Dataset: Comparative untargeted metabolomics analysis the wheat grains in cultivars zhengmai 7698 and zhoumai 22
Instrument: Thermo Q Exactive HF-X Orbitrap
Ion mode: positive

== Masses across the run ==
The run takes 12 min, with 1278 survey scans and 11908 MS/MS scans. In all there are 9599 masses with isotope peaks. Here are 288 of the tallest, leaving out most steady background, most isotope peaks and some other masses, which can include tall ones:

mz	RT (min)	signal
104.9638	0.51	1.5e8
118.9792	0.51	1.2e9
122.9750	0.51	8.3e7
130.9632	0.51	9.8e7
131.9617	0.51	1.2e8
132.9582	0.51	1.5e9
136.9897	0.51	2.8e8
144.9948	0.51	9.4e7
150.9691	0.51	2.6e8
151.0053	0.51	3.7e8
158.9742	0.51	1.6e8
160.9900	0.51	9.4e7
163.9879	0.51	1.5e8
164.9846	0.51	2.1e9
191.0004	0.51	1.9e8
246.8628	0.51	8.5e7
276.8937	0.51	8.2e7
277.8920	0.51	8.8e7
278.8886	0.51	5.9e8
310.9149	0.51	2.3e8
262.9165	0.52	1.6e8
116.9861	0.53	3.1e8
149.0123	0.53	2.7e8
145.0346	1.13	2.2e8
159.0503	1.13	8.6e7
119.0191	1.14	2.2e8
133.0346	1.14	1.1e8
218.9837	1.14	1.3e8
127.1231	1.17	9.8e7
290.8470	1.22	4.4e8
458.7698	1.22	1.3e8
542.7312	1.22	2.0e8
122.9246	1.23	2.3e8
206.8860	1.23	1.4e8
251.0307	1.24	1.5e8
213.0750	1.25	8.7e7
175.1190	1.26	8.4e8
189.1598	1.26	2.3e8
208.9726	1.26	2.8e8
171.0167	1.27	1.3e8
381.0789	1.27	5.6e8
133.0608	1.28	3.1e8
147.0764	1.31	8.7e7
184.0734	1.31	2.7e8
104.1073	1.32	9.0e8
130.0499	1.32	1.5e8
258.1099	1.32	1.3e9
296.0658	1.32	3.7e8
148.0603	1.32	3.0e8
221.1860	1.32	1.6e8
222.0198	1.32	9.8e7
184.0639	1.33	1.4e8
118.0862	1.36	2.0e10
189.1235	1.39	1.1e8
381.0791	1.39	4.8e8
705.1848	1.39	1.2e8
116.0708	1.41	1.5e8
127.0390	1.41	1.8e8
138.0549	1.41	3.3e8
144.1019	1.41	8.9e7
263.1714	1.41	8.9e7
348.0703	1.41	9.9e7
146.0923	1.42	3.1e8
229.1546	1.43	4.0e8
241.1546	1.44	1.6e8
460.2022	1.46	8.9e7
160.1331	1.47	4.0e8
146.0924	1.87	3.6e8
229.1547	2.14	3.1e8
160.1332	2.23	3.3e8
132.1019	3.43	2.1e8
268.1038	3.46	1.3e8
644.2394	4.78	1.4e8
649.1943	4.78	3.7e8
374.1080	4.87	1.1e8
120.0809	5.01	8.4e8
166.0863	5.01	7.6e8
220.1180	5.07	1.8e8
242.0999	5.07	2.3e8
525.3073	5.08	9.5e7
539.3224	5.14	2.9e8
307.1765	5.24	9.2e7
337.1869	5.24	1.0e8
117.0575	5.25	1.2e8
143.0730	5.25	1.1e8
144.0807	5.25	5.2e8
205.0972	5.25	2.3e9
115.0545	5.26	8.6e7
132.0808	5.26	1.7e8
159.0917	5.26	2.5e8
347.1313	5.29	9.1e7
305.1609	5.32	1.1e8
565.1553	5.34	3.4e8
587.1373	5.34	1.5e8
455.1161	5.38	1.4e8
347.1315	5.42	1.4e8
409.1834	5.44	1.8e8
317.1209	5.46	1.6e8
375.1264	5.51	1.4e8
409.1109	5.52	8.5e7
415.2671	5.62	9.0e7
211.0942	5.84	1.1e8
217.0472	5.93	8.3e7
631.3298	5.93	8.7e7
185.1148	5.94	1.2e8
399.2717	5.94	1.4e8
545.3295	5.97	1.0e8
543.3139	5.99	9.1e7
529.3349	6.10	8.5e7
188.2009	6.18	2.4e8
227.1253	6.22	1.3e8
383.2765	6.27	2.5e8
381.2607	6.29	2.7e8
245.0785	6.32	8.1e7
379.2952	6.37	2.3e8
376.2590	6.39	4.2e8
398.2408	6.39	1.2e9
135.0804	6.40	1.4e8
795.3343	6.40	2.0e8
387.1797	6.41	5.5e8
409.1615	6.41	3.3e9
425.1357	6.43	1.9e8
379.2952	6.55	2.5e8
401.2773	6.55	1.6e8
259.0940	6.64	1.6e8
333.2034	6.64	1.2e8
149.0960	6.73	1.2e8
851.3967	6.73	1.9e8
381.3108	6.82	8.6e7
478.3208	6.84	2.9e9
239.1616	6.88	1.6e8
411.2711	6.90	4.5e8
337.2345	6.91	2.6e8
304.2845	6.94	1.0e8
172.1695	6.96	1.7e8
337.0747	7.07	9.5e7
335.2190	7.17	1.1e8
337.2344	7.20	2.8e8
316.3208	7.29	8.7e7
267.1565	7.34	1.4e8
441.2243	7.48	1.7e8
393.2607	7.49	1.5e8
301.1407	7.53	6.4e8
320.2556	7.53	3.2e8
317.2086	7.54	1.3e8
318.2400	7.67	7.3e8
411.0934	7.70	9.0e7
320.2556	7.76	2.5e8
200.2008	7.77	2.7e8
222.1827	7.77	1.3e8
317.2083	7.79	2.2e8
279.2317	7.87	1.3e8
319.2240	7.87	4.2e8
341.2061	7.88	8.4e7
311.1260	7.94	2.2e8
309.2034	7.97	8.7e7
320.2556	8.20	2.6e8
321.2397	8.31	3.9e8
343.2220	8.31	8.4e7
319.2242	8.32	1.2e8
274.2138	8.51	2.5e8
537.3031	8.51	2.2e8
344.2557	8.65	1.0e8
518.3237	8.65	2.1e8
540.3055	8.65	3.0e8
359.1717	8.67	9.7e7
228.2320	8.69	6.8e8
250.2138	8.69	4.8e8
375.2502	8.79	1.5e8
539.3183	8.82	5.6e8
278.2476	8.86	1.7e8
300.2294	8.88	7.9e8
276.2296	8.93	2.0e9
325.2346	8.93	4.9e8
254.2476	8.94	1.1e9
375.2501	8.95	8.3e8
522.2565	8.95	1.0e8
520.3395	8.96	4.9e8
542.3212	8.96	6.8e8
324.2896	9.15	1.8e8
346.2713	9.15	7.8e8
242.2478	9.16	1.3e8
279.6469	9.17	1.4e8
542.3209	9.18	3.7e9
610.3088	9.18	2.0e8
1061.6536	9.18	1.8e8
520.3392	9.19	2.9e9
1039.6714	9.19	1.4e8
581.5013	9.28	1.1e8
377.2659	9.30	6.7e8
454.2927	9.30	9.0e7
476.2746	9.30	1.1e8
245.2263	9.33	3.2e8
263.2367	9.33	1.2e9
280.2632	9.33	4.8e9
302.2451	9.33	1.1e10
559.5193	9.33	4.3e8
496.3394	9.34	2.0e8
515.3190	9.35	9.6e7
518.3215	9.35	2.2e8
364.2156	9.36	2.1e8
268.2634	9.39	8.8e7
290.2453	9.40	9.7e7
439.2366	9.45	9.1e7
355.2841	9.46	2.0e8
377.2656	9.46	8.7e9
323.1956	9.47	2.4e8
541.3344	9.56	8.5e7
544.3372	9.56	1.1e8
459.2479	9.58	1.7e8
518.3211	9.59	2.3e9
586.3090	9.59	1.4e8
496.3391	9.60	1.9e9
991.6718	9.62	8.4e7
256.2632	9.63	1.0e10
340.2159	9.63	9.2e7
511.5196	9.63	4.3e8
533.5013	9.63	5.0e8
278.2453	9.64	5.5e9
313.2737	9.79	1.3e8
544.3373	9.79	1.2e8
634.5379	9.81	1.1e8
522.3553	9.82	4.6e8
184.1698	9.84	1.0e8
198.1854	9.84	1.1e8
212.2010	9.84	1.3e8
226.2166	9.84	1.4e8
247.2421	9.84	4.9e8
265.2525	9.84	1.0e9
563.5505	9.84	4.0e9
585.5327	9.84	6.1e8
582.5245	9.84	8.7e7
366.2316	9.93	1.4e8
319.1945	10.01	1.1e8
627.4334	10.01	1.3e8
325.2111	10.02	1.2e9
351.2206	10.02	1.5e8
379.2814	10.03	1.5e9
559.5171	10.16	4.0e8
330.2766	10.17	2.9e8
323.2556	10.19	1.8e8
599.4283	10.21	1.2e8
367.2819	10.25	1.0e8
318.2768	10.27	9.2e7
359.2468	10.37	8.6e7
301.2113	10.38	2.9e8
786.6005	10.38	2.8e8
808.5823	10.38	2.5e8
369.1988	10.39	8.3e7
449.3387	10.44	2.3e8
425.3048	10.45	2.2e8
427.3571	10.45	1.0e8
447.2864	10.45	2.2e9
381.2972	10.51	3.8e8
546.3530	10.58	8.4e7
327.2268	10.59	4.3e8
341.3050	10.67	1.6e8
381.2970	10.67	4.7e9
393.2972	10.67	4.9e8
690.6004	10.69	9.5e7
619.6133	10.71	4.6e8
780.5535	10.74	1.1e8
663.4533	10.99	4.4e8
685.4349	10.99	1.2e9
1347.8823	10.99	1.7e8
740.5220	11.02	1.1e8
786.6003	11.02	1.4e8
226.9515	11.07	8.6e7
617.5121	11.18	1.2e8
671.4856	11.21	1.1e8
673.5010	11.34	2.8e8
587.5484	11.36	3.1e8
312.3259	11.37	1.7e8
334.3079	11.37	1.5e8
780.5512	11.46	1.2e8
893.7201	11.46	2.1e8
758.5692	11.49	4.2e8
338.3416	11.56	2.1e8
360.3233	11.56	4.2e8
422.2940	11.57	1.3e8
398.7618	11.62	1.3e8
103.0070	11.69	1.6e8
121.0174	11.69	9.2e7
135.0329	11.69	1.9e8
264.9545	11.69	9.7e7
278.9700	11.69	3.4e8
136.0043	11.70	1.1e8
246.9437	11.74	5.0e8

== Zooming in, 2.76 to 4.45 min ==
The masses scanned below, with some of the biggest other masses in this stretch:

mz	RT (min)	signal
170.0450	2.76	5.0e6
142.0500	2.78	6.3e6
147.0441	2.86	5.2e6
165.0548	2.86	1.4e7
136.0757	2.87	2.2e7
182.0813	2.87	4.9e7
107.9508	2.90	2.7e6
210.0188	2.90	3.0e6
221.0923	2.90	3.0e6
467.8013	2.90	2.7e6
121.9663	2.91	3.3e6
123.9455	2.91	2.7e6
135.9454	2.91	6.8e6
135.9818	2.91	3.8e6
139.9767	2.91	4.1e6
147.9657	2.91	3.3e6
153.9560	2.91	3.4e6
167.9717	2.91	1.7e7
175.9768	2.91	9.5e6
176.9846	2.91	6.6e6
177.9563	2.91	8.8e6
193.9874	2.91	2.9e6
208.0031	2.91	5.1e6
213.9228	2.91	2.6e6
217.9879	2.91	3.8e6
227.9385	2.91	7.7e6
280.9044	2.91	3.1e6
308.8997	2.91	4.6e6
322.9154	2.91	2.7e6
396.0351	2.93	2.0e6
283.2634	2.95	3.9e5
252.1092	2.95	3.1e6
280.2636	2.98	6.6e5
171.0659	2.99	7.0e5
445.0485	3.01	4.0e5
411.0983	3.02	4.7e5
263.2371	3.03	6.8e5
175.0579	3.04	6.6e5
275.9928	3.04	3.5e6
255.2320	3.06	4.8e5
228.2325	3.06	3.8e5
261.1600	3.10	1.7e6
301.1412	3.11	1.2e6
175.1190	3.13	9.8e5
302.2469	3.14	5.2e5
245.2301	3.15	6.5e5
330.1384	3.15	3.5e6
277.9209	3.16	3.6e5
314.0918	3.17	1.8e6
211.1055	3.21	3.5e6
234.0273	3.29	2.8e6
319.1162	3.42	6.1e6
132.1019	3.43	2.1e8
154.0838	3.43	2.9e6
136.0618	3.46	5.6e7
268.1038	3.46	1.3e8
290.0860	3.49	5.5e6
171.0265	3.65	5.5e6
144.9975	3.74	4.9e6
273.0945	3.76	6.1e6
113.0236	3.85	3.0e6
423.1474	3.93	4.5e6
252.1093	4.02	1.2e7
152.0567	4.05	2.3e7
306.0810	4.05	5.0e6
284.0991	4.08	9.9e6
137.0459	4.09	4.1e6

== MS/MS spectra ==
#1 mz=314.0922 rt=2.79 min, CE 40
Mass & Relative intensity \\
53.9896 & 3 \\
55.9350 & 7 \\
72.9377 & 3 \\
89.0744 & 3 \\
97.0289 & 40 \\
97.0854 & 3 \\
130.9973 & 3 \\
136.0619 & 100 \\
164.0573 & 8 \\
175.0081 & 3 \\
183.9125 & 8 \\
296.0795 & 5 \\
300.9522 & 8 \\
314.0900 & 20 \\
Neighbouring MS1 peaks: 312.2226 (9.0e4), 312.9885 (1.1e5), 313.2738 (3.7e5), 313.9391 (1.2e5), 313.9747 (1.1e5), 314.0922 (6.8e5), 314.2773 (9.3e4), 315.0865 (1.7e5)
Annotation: Likely 5'-Deoxy-5'-(methylsulfinyl)adenosine, C[S+]([O-])CC1OC(n2cnc3c(N)ncnc32)C(O)C1O (C11H15N5O4S, [M+H]+). Likely class: 5'-deoxyribonucleosides.
Peak assignments:
- 314.0900 = precursor
- 164.0573 = C6H6N5O+ loss of C5H10O3S
- 136.0619 = C5H6N5+ protonated adenine
- 97.0289 = C5H5O2+
Ranked candidates for C11H15N5O4S [M+H]+:
- 5'-Deoxy-5'-(methylsulfinyl)adenosine, C[S+]([O-])CC1OC(n2cnc3c(N)ncnc32)C(O)C1O (70%)
- other (30%)

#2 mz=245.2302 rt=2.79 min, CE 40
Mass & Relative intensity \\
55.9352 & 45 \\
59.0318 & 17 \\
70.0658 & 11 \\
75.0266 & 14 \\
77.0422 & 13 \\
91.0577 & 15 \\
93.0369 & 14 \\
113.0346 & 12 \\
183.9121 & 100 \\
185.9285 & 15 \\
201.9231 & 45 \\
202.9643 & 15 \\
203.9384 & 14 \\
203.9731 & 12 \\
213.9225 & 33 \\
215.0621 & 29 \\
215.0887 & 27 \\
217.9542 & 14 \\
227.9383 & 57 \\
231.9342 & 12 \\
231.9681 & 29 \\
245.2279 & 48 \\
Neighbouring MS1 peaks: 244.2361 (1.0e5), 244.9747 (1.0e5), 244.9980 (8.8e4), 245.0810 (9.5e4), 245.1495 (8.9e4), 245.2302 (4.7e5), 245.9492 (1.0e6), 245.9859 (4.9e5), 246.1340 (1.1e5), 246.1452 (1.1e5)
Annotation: No formula scored well. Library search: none. The spectrum may be mixed.

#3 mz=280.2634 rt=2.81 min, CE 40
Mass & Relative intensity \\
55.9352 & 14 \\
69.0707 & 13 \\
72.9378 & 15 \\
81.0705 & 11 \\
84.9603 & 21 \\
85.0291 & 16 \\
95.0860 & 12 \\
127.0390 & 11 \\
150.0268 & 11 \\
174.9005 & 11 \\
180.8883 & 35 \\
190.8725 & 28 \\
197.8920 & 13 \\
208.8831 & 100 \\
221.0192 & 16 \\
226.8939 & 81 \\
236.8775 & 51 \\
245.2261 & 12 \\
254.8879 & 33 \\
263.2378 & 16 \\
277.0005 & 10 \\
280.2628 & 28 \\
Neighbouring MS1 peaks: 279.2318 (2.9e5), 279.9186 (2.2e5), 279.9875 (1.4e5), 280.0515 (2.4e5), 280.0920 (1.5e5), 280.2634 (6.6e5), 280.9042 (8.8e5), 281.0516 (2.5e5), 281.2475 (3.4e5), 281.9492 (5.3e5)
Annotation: Small ions: 95.0860 C7H11+, 81.0705 C6H9+. No formula scored well. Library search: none. The spectrum may be mixed.

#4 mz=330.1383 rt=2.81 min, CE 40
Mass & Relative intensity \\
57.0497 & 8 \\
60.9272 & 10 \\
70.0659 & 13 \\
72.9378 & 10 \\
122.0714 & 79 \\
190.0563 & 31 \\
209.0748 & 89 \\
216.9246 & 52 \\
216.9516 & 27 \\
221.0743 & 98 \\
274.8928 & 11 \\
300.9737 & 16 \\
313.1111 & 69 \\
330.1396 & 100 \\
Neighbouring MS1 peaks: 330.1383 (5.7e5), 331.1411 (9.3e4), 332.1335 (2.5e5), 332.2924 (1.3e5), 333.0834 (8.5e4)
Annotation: Small ions: 122.0714 C6H8N3+, 70.0659 C4H8N+. Candidate ion formulas, none certain: C16H20N5OS+, score 0.35. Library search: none.

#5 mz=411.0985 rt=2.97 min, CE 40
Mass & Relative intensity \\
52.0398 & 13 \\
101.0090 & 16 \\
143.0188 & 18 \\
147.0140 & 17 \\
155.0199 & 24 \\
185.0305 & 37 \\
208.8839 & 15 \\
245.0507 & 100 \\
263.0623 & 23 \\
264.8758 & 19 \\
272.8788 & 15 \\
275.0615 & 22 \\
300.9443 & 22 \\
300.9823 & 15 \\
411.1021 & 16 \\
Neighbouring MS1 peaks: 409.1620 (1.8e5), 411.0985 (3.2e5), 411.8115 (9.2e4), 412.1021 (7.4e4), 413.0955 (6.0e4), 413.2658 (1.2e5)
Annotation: Candidate ion formulas, none certain: C19H18F3N2O3S+, score 0.33. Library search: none.

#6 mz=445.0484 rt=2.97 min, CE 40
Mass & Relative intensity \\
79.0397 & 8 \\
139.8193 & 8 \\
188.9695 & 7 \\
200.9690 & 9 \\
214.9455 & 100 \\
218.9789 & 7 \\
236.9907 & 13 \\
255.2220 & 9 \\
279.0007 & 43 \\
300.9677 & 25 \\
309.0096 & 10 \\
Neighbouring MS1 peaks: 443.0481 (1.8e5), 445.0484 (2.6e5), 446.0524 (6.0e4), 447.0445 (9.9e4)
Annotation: Small ions: 79.0397 C2H7O3+. Candidate ion formulas, none certain: C15H17N4O8S2+, score 0.33. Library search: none.

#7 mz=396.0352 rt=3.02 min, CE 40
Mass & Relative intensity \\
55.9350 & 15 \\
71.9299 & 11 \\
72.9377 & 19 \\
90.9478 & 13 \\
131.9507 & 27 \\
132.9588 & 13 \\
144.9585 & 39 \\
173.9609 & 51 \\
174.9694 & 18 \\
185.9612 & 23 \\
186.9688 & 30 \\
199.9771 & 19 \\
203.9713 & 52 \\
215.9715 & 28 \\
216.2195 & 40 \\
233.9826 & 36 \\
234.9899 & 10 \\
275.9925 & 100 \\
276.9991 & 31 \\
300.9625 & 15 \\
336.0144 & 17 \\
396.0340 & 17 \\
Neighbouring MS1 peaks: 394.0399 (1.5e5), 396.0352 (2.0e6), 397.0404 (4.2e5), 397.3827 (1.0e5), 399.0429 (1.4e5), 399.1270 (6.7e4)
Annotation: Likely inorganic or metal-containing ion.

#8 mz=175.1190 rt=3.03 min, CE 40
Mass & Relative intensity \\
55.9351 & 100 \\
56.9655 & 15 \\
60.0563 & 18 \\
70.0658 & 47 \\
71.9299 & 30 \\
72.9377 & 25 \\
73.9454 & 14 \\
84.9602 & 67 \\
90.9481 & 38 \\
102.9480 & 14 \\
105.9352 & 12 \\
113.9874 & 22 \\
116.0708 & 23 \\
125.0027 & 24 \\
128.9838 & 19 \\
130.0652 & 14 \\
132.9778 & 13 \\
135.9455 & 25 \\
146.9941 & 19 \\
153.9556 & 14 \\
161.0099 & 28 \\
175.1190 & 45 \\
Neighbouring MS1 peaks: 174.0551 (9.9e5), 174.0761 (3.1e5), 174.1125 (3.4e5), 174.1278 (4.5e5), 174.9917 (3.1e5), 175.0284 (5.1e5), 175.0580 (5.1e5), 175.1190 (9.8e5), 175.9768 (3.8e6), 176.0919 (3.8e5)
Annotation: Ion formula probably C6H15N4O2+. Some main peaks are unassigned, so the spectrum may be mixed. The spectrum may be mixed.

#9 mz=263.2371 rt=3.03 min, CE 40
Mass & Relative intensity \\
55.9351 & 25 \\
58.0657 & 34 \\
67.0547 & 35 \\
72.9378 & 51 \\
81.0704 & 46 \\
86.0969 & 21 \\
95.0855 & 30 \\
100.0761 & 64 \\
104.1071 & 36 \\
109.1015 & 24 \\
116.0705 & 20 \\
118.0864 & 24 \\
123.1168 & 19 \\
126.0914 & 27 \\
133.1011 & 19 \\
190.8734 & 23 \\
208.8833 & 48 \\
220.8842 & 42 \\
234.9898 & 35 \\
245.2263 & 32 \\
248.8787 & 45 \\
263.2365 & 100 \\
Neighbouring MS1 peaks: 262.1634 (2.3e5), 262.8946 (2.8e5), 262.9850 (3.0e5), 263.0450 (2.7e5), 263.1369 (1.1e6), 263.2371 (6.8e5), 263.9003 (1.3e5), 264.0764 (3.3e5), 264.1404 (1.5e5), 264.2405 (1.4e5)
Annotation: Losses from the precursor: H2O to 245.2263. Small ions: 133.1011 C10H13+, 123.1168 C9H15+, 109.1015 C8H13+, 95.0855 C7H11+, 81.0704 C6H9+, 67.0547 C5H7+, 58.0657 C3H8N+. No formula scored well. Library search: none. The spectrum may be mixed.

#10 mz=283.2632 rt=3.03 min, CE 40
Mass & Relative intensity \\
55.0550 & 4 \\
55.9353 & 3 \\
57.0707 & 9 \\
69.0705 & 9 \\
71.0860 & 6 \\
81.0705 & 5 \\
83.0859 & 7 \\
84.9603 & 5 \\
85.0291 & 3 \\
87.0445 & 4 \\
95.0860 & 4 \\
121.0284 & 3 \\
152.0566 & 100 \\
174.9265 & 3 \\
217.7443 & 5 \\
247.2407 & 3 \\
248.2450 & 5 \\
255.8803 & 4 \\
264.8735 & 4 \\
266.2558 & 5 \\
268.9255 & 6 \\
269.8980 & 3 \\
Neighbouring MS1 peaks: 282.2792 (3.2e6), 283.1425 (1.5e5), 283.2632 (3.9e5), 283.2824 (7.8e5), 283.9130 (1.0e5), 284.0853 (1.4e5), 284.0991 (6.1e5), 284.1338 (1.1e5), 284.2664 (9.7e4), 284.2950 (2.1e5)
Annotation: Ion formula probably C18H35O2+. The call may need more than this one scan. Some main peaks are unassigned, so the spectrum may be mixed. The spectrum may be mixed.

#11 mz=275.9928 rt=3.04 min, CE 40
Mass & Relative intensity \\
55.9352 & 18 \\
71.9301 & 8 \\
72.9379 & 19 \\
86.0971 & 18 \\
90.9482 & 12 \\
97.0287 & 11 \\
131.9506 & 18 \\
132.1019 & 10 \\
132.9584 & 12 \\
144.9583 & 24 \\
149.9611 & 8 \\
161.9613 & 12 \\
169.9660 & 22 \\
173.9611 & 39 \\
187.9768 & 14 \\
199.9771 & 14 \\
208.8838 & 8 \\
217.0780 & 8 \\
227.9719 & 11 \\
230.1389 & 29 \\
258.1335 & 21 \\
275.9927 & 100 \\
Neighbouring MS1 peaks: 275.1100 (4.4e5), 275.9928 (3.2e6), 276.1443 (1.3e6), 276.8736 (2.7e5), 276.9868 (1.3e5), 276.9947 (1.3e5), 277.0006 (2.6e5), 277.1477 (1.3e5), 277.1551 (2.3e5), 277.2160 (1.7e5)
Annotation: Likely inorganic or metal-containing ion. A better scan would help confirm this.

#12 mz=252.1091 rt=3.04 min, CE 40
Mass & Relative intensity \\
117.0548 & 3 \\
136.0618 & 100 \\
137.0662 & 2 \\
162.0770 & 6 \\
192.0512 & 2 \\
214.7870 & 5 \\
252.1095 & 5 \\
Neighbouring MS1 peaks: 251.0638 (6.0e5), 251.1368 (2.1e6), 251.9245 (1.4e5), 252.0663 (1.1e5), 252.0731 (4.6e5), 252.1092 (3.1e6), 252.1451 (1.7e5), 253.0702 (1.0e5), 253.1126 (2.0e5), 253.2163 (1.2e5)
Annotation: Tentatively Deoxyadenosine, Nc1ncnc2c1ncn2C1CC(O)C(CO)O1 (C10H13N5O3, [M+H]+).
Peak assignments:
- 252.1095 = precursor
- 162.0770 = C7H8N5+ loss of C3H6O3
- 136.0618 = C5H6N5+ loss of C5H8O3
Ranked candidates for C10H13N5O3 [M+H]+:
- Deoxyadenosine, Nc1ncnc2c1ncn2C1CC(O)C(CO)O1 (55%)
- 5'-deoxyadenosine, CC1OC(n2cnc3c(N)ncnc32)C(O)C1O (5%)
- other (40%)

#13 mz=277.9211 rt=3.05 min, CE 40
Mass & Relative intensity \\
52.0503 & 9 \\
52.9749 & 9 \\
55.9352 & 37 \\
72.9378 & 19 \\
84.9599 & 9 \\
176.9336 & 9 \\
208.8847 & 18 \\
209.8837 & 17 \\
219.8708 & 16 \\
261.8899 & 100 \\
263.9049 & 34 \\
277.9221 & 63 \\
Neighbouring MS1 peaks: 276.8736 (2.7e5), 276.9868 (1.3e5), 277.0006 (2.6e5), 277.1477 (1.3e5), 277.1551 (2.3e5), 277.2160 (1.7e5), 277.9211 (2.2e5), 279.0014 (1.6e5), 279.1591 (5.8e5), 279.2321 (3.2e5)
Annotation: Likely inorganic or metal-containing ion. The spectrum may be mixed.

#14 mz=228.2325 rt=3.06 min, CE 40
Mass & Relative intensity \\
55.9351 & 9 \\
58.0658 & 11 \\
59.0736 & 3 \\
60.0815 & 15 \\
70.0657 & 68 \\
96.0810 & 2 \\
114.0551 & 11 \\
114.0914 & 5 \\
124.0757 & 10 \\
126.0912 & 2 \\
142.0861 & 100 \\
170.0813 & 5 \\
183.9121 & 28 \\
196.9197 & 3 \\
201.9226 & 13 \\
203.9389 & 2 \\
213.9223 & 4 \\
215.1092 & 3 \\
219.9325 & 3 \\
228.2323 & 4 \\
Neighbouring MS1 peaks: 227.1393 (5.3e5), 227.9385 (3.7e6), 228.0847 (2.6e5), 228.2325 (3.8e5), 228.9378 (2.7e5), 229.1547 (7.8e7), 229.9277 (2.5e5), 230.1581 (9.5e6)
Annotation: Small ions: 70.0657 C4H8N+, 60.0815 C3H10N+, 58.0658 C3H8N+. No formula scored well. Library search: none. The spectrum may be mixed.

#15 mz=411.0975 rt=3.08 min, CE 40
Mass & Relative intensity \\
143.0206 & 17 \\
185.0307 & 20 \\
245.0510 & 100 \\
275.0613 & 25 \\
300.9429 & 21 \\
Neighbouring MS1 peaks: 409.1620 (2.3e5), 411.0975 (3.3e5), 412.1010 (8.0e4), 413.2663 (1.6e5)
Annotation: Candidate ion formulas, none certain: C16H19N4O7S+, score 0.15. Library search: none.

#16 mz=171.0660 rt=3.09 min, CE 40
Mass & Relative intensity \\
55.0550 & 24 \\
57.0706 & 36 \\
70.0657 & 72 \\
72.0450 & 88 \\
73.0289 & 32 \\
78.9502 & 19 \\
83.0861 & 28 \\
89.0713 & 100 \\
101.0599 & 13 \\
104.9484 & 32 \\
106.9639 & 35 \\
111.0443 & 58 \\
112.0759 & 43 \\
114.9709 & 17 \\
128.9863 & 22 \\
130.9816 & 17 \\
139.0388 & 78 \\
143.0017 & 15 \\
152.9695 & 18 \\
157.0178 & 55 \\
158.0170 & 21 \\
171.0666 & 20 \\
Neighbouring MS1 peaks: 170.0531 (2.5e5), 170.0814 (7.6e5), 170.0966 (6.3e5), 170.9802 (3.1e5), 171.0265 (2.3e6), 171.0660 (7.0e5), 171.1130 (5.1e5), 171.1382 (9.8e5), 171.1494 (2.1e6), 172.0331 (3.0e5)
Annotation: Losses from the precursor: C2H4O2 to 111.0443. Small ions: 111.0443 C6H7O2+, 101.0599 C5H9O2+, 89.0713 C3H9N2O+, 83.0861 C6H11+, 73.0289 C3H5O2+, 57.0706 C4H9+, 55.0550 C4H7+. No formula scored well. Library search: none. The spectrum may be mixed.

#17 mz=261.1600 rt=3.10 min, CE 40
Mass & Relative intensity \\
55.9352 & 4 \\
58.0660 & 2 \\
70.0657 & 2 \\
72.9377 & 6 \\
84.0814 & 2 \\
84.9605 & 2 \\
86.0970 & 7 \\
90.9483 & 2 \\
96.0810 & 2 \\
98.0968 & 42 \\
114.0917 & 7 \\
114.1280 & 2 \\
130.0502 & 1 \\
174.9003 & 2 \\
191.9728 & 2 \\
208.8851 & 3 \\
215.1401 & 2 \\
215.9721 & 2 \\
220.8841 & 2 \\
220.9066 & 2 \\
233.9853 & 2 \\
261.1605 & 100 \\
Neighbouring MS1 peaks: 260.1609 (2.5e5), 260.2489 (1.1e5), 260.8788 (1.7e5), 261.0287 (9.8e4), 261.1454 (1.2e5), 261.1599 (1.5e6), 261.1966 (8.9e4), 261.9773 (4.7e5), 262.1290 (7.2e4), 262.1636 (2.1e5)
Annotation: Candidate ion formulas, none certain: C15H21N2O2+, score 0.59. If right, neutral C15H20N2O2, [M+H]+. Under C15H21N2O2+: assigned ions: 114.1280 C7H16N+, 114.0917 C6H12NO+, 98.0968 C6H12N+, 96.0810 C6H10N+, 86.0970 C5H12N+, 84.0814 C5H10N+, 70.0657 C4H8N+. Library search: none.

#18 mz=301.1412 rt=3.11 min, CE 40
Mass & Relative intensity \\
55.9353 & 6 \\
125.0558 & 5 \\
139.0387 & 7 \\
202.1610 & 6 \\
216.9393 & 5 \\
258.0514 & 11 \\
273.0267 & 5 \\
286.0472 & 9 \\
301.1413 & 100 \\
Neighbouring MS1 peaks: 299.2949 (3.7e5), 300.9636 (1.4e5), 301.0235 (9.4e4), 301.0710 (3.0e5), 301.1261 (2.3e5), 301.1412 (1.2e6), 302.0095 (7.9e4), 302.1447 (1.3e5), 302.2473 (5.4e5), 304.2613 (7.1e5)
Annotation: Ion formula C16H22NaO4+; adduct and structure open. Another ion of the same compound would help confirm this.

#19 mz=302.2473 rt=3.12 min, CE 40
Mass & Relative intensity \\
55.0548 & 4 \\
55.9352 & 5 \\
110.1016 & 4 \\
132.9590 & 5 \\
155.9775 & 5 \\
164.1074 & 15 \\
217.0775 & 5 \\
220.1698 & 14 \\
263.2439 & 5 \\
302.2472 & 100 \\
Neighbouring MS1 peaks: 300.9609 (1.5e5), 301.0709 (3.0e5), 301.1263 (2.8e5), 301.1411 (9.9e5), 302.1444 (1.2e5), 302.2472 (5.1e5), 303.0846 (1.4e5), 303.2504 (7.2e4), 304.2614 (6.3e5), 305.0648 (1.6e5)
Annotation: Ion formula probably C20H32NO+.
Peak assignments:
- 302.2472 = precursor
- 220.1698 = C14H22NO+ loss of C6H10
- 164.1074 = C10H14NO+ loss of C10H18
- 55.0548 = C4H7+

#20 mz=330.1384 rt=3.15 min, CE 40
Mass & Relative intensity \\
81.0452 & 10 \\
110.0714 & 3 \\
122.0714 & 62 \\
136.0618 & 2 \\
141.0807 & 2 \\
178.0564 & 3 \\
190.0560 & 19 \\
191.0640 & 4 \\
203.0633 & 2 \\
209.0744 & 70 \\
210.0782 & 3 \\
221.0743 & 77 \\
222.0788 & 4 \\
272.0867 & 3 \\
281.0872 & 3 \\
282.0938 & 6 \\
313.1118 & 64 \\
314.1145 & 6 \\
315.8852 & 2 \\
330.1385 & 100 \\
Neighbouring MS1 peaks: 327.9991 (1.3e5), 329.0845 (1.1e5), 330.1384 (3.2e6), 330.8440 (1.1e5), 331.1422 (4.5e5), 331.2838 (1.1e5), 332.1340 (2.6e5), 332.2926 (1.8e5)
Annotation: Ion C16H20N5OS+; neutral C16H19N5OS, RDBE 10; structure open.
Peak assignments:
- 330.1385 = precursor
- 313.1118 = C16H17N4OS+ loss of NH3
- 221.0743 = C11H13N2OS+ loss of C5H7N3
- 209.0744 = C10H13N2OS+ loss of C6H7N3
- 191.0640 = C10H11N2S+ loss of C6H9N3O
- 190.0560 = C10H10N2S+•
- 122.0714 = C6H8N3+
- 110.0714 = C5H8N3+
- 81.0452 = C4H5N2+

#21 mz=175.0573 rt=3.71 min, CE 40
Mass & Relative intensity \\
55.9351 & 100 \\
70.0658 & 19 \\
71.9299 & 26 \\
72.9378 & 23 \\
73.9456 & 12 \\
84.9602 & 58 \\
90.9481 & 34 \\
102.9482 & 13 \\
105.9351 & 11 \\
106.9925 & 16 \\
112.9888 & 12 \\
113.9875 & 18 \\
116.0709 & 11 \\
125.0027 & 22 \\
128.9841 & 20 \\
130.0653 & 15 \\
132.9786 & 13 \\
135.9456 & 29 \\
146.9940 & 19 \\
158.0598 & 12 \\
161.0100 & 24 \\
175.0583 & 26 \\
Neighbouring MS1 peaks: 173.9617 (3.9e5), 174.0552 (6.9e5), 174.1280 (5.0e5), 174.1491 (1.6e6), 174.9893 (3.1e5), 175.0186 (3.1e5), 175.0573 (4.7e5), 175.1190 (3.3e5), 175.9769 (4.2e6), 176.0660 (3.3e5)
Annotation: No formula scored well. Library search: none. The spectrum may be mixed.

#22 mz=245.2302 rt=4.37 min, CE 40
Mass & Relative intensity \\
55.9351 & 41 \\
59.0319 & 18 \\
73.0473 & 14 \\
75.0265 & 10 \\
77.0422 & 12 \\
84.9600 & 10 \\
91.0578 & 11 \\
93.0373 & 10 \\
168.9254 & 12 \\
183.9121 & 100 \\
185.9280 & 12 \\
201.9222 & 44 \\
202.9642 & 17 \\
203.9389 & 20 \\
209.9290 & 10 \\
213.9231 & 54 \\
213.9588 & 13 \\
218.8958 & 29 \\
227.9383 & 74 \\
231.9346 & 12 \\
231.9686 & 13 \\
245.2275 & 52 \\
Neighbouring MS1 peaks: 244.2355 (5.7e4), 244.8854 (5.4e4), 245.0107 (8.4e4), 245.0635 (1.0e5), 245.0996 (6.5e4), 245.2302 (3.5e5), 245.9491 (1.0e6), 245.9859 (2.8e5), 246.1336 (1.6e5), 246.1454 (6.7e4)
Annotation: No formula scored well. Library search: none. The spectrum may be mixed.

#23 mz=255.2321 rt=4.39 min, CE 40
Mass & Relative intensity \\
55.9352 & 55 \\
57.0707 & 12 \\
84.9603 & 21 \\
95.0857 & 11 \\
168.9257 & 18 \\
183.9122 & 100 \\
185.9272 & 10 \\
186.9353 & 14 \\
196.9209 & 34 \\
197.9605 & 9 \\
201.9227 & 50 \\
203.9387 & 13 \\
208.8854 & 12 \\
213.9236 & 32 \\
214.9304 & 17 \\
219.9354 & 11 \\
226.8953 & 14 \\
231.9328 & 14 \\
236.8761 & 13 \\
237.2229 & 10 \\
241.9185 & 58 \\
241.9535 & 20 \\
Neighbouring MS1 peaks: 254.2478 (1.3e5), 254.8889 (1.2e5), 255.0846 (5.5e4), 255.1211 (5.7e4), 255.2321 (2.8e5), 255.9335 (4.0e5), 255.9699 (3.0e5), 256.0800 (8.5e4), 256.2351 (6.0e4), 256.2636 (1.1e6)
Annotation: Ion formula probably C16H31O2+. The call may need more than this one scan. Some main peaks are unassigned, so the spectrum may be mixed. The spectrum may be mixed.

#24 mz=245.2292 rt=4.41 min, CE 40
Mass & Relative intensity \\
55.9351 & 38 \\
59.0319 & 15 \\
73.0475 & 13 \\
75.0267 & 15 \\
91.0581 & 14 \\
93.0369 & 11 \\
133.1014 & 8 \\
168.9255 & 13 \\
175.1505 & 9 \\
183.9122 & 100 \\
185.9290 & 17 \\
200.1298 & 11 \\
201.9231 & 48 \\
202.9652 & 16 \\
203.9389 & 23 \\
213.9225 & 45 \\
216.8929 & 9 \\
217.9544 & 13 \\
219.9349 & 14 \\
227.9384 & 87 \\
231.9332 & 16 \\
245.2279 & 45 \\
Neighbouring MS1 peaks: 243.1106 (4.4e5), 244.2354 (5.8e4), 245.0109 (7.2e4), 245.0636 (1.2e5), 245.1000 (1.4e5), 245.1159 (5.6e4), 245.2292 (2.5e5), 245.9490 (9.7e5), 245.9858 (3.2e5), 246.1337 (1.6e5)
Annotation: No formula scored well. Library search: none. The spectrum may be mixed.

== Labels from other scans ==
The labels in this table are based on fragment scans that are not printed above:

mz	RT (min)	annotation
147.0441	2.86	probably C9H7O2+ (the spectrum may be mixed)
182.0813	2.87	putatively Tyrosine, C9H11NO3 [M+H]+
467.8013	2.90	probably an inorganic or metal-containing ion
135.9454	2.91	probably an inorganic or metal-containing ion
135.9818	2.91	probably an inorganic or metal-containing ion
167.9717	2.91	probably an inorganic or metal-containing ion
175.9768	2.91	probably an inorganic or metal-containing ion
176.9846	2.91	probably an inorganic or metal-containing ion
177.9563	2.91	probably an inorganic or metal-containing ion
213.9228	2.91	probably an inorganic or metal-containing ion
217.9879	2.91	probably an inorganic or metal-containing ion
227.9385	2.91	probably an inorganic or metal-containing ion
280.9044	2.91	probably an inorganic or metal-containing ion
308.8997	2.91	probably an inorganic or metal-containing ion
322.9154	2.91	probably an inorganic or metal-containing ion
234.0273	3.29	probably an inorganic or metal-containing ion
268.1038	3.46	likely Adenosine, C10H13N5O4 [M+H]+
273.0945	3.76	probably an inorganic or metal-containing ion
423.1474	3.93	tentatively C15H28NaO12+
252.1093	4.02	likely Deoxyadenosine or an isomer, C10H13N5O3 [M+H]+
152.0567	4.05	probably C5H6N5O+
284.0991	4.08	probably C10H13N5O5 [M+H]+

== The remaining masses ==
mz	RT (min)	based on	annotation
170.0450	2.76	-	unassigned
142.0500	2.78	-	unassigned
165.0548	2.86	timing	probably [M+H-NH3]+ of the molecule that gives 182.0813 (putatively Tyrosine)
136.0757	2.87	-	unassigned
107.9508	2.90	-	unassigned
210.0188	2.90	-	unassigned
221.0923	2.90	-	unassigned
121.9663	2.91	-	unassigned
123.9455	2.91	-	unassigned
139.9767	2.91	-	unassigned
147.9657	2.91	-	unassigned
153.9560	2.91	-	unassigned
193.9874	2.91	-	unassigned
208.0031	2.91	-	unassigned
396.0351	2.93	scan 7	probably an inorganic or metal-containing ion
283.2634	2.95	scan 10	tentatively C18H35O2+ (the spectrum may be mixed)
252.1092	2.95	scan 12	tentatively Deoxyadenosine, C10H13N5O3 [M+H]+
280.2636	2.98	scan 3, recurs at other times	unassigned (perhaps background, or a peak's tail)
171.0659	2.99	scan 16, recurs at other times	unassigned (perhaps background, or a peak's tail)
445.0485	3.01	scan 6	unassigned
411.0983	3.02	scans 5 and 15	unassigned
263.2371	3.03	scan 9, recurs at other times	unassigned (perhaps background, or a peak's tail)
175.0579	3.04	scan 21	unassigned
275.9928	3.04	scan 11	probably an inorganic or metal-containing ion
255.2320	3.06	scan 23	tentatively C16H31O2+ (the spectrum may be mixed)
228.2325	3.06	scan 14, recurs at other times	unassigned (perhaps background, or a peak's tail)
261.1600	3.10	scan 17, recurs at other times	unassigned (perhaps background, or a peak's tail)
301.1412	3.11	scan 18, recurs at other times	probably C16H22NaO4+ (perhaps background, or a peak's tail)
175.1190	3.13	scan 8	tentatively C6H15N4O2+ (the spectrum may be mixed)
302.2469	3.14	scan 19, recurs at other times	tentatively C20H32NO+ (perhaps background, or a peak's tail)
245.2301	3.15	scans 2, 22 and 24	unassigned
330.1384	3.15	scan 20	C16H20N5OS+
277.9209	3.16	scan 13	probably an inorganic or metal-containing ion
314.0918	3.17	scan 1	likely 5'-Deoxy-5'-(methylsulfinyl)adenosine, C11H15N5O4S [M+H]+
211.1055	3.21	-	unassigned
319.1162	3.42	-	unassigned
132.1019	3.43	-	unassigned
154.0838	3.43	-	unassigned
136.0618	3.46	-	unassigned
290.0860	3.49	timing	probably [M+Na]+ of the molecule that gives 268.1038 (likely Adenosine)
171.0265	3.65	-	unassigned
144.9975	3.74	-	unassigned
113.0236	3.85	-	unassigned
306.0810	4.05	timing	probably [M+Na]+ of the molecule that gives 284.0991 (C10H13N5O5)
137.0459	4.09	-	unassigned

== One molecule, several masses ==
- At 2.87 min, 2 masses probably come from one molecule, putatively Tyrosine (C9H11NO3): 182.0813 [M+H]+ and 165.0548 [M+H-NH3]+.
- At 3.46 min, 2 masses probably come from one molecule, likely Adenosine (C10H13N5O4): 268.1038 [M+H]+ and 290.0860 [M+Na]+.
- At 4.08 min, 2 masses probably come from one molecule, C10H13N5O5: 284.0991 [M+H]+ and 306.0810 [M+Na]+.